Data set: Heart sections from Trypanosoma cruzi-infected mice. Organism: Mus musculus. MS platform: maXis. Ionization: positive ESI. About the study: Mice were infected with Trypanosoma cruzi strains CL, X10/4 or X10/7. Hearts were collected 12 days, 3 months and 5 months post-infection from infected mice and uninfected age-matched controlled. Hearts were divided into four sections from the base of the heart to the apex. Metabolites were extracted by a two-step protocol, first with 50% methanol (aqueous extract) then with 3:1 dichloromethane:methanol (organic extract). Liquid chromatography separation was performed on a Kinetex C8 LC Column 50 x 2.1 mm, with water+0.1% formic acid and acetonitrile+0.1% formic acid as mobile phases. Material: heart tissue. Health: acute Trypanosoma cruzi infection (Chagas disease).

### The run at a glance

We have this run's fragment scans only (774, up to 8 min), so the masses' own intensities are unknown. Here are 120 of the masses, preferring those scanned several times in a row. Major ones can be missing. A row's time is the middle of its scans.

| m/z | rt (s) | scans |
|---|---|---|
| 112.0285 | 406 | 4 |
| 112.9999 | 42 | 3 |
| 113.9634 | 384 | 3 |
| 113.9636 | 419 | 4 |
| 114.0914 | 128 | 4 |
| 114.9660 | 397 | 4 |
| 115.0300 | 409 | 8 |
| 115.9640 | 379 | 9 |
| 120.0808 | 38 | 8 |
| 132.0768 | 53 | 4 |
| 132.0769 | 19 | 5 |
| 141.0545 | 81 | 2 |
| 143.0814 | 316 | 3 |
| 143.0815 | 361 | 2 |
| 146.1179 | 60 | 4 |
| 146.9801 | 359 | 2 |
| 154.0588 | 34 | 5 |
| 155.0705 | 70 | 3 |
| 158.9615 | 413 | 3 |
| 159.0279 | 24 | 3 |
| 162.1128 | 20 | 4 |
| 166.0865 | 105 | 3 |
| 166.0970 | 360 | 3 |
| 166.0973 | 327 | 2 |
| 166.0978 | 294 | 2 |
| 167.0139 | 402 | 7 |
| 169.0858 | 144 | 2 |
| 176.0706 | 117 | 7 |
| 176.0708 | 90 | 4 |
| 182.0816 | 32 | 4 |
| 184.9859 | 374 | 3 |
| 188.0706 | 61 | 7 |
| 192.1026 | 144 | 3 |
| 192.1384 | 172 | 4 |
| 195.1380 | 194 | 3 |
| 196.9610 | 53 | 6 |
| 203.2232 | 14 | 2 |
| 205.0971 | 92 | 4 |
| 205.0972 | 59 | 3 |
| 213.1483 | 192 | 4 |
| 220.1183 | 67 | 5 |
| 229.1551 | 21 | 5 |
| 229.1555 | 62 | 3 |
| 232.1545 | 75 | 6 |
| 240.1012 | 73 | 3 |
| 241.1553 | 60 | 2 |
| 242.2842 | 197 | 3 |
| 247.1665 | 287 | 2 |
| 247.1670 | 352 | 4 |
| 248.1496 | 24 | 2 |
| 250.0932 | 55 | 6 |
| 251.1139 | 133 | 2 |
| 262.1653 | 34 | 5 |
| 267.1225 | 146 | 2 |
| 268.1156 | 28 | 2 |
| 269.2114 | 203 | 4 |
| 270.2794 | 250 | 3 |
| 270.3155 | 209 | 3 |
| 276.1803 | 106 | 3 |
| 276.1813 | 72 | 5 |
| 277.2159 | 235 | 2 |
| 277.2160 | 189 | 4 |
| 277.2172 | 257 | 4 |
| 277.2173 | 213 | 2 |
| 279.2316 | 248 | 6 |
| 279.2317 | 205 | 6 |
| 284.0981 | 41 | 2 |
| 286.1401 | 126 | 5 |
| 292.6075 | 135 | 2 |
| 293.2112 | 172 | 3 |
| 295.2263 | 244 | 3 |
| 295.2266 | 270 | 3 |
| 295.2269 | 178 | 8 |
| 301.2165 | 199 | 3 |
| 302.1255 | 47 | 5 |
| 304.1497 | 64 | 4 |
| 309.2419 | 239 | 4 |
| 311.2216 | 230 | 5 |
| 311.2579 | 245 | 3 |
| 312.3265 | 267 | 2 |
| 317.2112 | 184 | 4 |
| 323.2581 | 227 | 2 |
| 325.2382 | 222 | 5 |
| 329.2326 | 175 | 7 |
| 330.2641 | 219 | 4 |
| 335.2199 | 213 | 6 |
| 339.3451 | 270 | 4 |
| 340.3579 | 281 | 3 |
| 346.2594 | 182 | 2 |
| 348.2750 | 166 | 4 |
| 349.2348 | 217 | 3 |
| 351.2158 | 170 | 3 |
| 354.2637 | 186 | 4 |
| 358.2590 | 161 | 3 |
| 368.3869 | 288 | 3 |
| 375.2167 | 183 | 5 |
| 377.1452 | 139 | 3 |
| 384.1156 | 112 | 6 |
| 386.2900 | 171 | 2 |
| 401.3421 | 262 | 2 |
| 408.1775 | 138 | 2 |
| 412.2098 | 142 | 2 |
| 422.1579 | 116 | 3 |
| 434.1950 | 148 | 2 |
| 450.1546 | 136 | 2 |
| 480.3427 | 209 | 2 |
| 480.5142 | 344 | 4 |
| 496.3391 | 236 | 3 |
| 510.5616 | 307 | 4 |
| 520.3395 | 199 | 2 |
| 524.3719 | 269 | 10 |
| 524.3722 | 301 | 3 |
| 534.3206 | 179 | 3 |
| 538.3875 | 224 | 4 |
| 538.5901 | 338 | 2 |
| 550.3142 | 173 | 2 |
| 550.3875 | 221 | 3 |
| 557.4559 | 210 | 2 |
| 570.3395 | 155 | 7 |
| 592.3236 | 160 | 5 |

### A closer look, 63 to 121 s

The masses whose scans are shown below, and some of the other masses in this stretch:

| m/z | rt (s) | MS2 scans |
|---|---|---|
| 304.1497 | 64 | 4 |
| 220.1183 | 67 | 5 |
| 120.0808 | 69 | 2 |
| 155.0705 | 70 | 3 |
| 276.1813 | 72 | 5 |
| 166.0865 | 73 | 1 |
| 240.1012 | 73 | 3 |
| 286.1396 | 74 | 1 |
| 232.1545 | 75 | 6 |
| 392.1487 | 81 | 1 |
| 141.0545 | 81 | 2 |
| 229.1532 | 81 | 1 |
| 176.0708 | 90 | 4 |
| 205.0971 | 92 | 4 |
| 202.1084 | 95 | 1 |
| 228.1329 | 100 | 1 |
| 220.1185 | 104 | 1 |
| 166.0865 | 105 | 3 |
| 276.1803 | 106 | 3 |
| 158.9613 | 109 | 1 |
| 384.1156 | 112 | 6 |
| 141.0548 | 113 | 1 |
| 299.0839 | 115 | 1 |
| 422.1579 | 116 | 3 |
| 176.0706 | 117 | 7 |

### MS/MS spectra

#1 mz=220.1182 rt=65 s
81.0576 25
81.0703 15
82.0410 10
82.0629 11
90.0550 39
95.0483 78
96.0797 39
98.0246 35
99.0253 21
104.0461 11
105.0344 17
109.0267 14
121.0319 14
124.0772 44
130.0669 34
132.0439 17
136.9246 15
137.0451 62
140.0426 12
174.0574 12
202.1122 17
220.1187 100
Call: Tentatively pantothenic acid, CC(C)(CO)C(O)C(=O)NCCC(=O)O (C9H17NO5, [M+H]+). Confidence 0.56.
Possible structures for C9H17NO5 [M+H]+ (probability): pantothenic acid, CC(C)(CO)C(O)C(=O)NCCC(=O)O 56% | not listed 44%
Annotated peaks: 81.0703: C6H9+ | 90.0550: C3H8NO2+ | 95.0483: C6H7O+ | 96.0797: C6H10N+ | 132.0439: C8H6NO+ | 137.0451: C4H9O5+ (C5H9N lost) | 220.1187: C9H18NO5+ (precursor)

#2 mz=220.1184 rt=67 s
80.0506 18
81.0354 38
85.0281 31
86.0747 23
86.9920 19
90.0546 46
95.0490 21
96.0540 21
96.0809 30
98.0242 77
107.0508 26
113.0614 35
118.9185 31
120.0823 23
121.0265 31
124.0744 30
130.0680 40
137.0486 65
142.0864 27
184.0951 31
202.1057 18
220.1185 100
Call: Tentatively pantothenic acid, CC(C)(CO)C(O)C(=O)NCCC(=O)O (C9H17NO5, [M+H]+).

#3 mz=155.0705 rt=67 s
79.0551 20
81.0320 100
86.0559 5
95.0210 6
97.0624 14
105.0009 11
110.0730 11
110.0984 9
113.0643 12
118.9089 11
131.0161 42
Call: Composition C8H11O3+; not identified further. This scan alone may not settle the call.

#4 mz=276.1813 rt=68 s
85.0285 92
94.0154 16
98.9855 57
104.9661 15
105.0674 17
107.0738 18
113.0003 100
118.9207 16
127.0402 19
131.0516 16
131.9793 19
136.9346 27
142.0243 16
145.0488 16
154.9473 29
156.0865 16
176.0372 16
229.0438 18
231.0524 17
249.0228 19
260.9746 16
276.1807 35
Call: Ion formula probably C13H26NO5+. This scan alone may not settle the call. Much of the strong signal is not assigned to this ion.

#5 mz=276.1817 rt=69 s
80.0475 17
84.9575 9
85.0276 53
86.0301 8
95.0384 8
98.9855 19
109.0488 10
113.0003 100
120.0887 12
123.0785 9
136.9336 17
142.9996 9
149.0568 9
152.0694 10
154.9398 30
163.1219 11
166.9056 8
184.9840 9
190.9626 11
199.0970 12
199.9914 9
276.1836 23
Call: Ion formula probably C13H26NO5+. This scan alone may not settle the call. Much of the strong signal is not assigned to this ion.

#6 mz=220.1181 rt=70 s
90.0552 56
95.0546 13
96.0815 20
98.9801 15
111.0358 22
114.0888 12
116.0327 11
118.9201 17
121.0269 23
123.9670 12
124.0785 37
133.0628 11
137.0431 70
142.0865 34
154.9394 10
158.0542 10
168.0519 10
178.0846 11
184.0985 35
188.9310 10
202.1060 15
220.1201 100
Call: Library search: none. No confident formula. Small ions: 142.0865 C7H12NO2+, 90.0552 C3H8NO2+.

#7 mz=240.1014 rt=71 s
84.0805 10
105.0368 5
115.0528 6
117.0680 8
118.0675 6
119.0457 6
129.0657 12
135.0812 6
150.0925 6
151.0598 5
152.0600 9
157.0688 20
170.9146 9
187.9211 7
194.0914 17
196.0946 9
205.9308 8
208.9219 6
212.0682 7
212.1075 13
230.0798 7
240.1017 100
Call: Ion formula probably C15H14NO2+. This scan alone may not settle the call.

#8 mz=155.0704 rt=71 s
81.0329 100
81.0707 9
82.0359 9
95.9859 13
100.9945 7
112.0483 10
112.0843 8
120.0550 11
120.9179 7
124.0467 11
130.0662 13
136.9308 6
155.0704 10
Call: C8H11O3+; most likely C8H10O3 as [M+H]+. No structure assigned. Confidence 0.82.
Possible structures for C8H10O3 [M+H]+ (probability): Furfuryl propionate, CCC(=O)OCc1ccco1 32% | methyl 3-(furan-3-yl)propanoate, COC(=O)CCc1ccoc1 6% | (4-oxocyclopent-2-en-1-yl) propanoate, CCC(=O)OC1C=CC(=O)C1 3% | not listed 59%
Annotated peaks: 81.0329: C5H5O+ (C3H6O2 lost) | 155.0704: C8H11O3+ (precursor)

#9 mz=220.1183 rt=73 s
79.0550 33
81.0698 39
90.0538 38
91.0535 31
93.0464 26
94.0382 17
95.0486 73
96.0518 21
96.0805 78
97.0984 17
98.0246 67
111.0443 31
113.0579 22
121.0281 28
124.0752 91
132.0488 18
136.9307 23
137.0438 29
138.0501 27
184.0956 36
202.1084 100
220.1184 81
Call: Ion formula probably C9H18NO5+.

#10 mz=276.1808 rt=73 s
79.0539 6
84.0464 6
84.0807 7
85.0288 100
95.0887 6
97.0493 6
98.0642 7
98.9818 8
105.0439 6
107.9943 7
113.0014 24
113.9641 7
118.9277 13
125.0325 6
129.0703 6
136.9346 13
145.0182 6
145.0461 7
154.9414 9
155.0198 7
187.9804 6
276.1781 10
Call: Ion formula probably C13H26NO5+. Confidence 0.53.
Annotated peaks: 79.0539: C6H7+ | 84.0807: C5H10N+ | 85.0288: C4H5O2+ | 129.0703: C10H9+ | 276.1781: C13H26NO5+ (precursor)

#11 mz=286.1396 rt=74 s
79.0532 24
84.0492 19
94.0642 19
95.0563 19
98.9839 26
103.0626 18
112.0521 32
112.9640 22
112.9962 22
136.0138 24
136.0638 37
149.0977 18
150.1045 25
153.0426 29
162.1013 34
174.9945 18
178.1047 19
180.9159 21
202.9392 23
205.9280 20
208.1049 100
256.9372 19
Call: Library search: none. No confident formula. Small ions: 162.1013 C9H12N3+, 94.0642 C6H8N+, 79.0532 C6H7+.

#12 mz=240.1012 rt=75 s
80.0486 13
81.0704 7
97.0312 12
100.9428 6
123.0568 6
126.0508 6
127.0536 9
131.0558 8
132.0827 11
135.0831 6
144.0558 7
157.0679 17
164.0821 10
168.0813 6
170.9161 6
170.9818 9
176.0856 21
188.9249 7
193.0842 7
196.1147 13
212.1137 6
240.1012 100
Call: Ion formula probably C15H14NO2+. This scan alone may not settle the call.

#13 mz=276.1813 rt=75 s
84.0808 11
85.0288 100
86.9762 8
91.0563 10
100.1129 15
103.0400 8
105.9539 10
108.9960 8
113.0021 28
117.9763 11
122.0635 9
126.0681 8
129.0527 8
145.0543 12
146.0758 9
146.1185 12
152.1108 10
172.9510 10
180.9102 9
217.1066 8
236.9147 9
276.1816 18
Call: Ion formula probably C13H26NO5+. This scan alone may not settle the call. Confidence 0.79.
Annotated peaks: 84.0808: C5H10N+ | 85.0288: C4H5O2+ | 217.1066: C10H17O5+ (C3H9N lost) | 276.1816: C13H26NO5+ (precursor)

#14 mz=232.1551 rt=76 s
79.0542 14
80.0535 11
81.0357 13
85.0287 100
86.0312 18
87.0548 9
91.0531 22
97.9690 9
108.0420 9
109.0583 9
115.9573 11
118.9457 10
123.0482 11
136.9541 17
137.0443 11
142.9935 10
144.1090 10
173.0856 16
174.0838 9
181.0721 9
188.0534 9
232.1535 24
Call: Composition C11H22NO4+; not identified further. This scan alone may not settle the call. Confidence 0.95.
Annotated peaks: 79.0542: C6H7+ | 85.0287: C4H5O2+ | 91.0531: C7H7+ | 232.1535: C11H22NO4+ (precursor)

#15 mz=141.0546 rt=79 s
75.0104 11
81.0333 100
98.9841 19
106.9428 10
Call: C7H9O3+; most likely C7H8O3 as [M+H]+. No structure assigned. Confidence 0.85.
Possible structures for C7H8O3 [M+H]+ (probability): Furfuryl acetate, CC(=O)OCc1ccco1 41% | (5-methylidene-2H-furan-2-yl) acetate, C=C1C=CC(OC(C)=O)O1 6% | (2-oxocyclopent-3-en-1-yl) acetate, CC(=O)OC1CC=CC1=O 5% | not listed 48%
Annotated peaks: 81.0333: C5H5O+ (C2H4O2 lost)

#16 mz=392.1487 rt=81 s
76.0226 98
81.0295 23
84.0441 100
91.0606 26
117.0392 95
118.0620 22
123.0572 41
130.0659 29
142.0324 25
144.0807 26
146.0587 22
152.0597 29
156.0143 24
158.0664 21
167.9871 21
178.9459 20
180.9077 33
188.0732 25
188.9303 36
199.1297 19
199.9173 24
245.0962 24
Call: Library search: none. No confident formula. Small ions: 144.0807 C10H10N+, 84.0441 C4H6NO+.

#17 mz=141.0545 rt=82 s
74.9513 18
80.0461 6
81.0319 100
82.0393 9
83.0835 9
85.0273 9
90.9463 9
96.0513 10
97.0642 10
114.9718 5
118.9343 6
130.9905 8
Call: C7H9O3+; most likely C7H8O3 as [M+H]+. No structure assigned. Much of the strong signal is not assigned to this ion.

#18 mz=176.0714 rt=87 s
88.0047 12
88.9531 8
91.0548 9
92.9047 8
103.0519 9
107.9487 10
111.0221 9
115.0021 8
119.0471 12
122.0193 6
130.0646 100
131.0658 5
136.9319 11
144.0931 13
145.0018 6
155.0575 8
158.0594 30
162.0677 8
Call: C10H10NO2+; most likely C10H9NO2 as [M+H]+. No structure assigned. This scan alone may not settle the call. Confidence 0.86.
Annotated peaks: 91.0548: C7H7+ (C3H3NO2 lost) | 130.0646: C9H8N+ (CH2O2 lost) | 158.0594: C10H8NO+ (H2O lost)

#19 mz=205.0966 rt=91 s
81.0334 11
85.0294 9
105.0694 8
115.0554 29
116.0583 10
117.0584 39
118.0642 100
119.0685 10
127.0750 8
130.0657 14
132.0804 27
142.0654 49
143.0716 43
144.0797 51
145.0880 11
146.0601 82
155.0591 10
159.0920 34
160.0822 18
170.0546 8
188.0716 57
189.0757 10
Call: Tentatively Tryptophan, NC(Cc1c[nH]c2ccccc12)C(=O)O (C11H12N2O2, [M+H]+). Confidence 0.69. Class: Indoles and derivatives.
Possible structures for C11H12N2O2 [M+H]+ (probability): Tryptophan, NC(Cc1c[nH]c2ccccc12)C(=O)O 69% | not listed 31%
Annotated peaks: 81.0334: C5H5O+ | 105.0694: C8H9+ | 118.0642: C8H8N+ (C3H5NO2 lost) | 127.0750: C7H11O2+ (C4H2N2 lost) | 130.0657: C9H8N+ (C2H5NO2 lost) | 132.0804: C9H10N+ (C2H3NO2 lost) | 142.0654: C10H8N+ (CH5NO2 lost) | 144.0797: C10H10N+ (CH3NO2 lost) | 145.0880: C10H11N+• | 146.0601: C9H8NO+ (C2H5NO lost) | 155.0591: C10H7N2+ | 159.0920: C10H11N2+ (CH2O2 lost)

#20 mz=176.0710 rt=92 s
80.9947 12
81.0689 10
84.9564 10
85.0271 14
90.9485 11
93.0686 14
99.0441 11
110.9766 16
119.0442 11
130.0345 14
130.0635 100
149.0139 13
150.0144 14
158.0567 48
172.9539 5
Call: Ion formula probably C10H10NO2+.

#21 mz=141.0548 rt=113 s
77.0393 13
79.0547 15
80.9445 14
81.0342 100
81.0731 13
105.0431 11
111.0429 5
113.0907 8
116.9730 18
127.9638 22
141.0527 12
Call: C7H9O3+; most likely C7H8O3 as [M+H]+. No structure assigned. Confidence 0.85.
Possible structures for C7H8O3 [M+H]+ (probability): Furfuryl acetate, CC(=O)OCc1ccco1 46% | (2-oxocyclopent-3-en-1-yl) acetate, CC(=O)OC1CC=CC1=O 6% | 2H-pyran-2-yl acetate, CC(=O)OC1C=CC=CO1 6% | not listed 42%
Annotated peaks: 77.0393: C6H5+ (CH2O2 + H2O lost) | 79.0547: C6H7+ (CH2O3 lost) | 81.0342: C5H5O+ (C2H4O2 lost) | 111.0429: C6H7O2+ (CH2O lost) | 141.0527: C7H9O3+ (precursor)

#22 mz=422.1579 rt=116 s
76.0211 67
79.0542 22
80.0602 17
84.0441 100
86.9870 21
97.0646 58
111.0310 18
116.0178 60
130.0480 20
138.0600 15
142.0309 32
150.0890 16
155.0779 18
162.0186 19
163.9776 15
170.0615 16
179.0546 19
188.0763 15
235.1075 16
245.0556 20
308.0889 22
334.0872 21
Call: C16H28N3O8S+; most likely C16H27N3O8S as [M+H]+. No structure assigned. This scan alone may not settle the call. Confidence 0.71.
Annotated peaks: 76.0211: C2H6NS+ | 79.0542: C6H7+ | 84.0441: C4H6NO+ | 97.0646: C6H9O+ | 111.0310: C5H5NO2+• | 142.0309: C6H8NOS+ | 179.0546: C6H11O6+ | 235.1075: C12H15N2O3+ | 308.0889: C10H18N3O6S+

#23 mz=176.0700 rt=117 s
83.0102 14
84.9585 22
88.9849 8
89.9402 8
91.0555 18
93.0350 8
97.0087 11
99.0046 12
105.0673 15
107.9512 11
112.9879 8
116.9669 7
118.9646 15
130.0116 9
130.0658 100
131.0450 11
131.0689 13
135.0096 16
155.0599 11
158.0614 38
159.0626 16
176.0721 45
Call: C10H10NO2+; most likely C10H9NO2 as [M+H]+. No structure assigned.

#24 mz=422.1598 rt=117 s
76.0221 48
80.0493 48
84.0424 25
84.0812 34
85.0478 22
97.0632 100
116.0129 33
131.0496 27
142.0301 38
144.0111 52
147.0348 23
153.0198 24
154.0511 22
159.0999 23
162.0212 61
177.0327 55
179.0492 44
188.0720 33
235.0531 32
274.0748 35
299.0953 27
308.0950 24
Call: C16H28N3O8S+; most likely C16H27N3O8S as [M+H]+. No structure assigned. This scan alone may not settle the call. Confidence 0.71.
Annotated peaks: 76.0221: C2H6NS+ | 80.0493: C5H6N+ | 84.0812: C5H10N+ | 131.0496: C9H7O+ | 144.0111: C5H6NO2S+ | 162.0212: C5H8NO3S+ | 179.0492: C13H7O+ | 274.0748: C11H16NO5S+ | 299.0953: C14H19O5S+ | 308.0950: C15H18NO4S+

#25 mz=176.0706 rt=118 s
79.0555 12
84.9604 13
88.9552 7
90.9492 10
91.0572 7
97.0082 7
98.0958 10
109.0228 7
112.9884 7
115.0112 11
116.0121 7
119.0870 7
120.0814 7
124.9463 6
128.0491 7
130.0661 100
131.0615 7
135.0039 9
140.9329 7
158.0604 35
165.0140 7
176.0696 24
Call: C10H10NO2+; most likely C10H9NO2 as [M+H]+. No structure assigned.

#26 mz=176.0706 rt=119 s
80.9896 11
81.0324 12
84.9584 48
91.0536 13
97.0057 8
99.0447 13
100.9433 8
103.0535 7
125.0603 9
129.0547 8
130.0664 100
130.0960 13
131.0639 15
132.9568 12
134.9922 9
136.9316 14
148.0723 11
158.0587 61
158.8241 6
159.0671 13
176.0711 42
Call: C10H10NO2+; most likely C10H9NO2 as [M+H]+. No structure assigned.

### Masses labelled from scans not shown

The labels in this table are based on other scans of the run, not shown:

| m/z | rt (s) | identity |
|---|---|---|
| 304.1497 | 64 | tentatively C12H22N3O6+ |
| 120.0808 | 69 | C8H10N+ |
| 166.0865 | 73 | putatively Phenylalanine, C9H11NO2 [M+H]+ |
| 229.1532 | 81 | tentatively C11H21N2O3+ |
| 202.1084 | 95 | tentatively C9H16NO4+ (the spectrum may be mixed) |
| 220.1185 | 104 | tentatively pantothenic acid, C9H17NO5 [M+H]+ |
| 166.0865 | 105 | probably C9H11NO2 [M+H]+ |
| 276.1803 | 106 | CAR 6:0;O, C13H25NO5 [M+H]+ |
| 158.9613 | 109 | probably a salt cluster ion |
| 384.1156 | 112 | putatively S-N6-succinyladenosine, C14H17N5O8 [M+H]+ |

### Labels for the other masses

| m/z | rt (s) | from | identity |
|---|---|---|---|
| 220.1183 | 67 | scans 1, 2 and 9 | tentatively pantothenic acid, C9H17NO5 [M+H]+ |
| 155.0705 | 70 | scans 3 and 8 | probably C8H10O3 [M+H]+ |
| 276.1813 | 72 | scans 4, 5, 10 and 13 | tentatively C13H26NO5+ (the spectrum may be mixed) |
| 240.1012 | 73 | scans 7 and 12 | tentatively C15H14NO2+ |
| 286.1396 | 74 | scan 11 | unknown |
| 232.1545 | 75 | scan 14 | probably C11H22NO4+ |
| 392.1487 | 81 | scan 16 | unknown |
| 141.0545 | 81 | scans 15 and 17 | probably C7H8O3 [M+H]+ |
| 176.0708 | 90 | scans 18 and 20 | probably C10H9NO2 [M+H]+ |
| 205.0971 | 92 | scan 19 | tentatively Tryptophan, C11H12N2O2 [M+H]+ |
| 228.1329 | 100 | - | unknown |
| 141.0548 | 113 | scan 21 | probably C7H8O3 [M+H]+ |
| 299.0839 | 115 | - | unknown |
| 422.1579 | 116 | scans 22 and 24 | probably C16H27N3O8S [M+H]+ |
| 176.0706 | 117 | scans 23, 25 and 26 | probably C10H9NO2 [M+H]+ |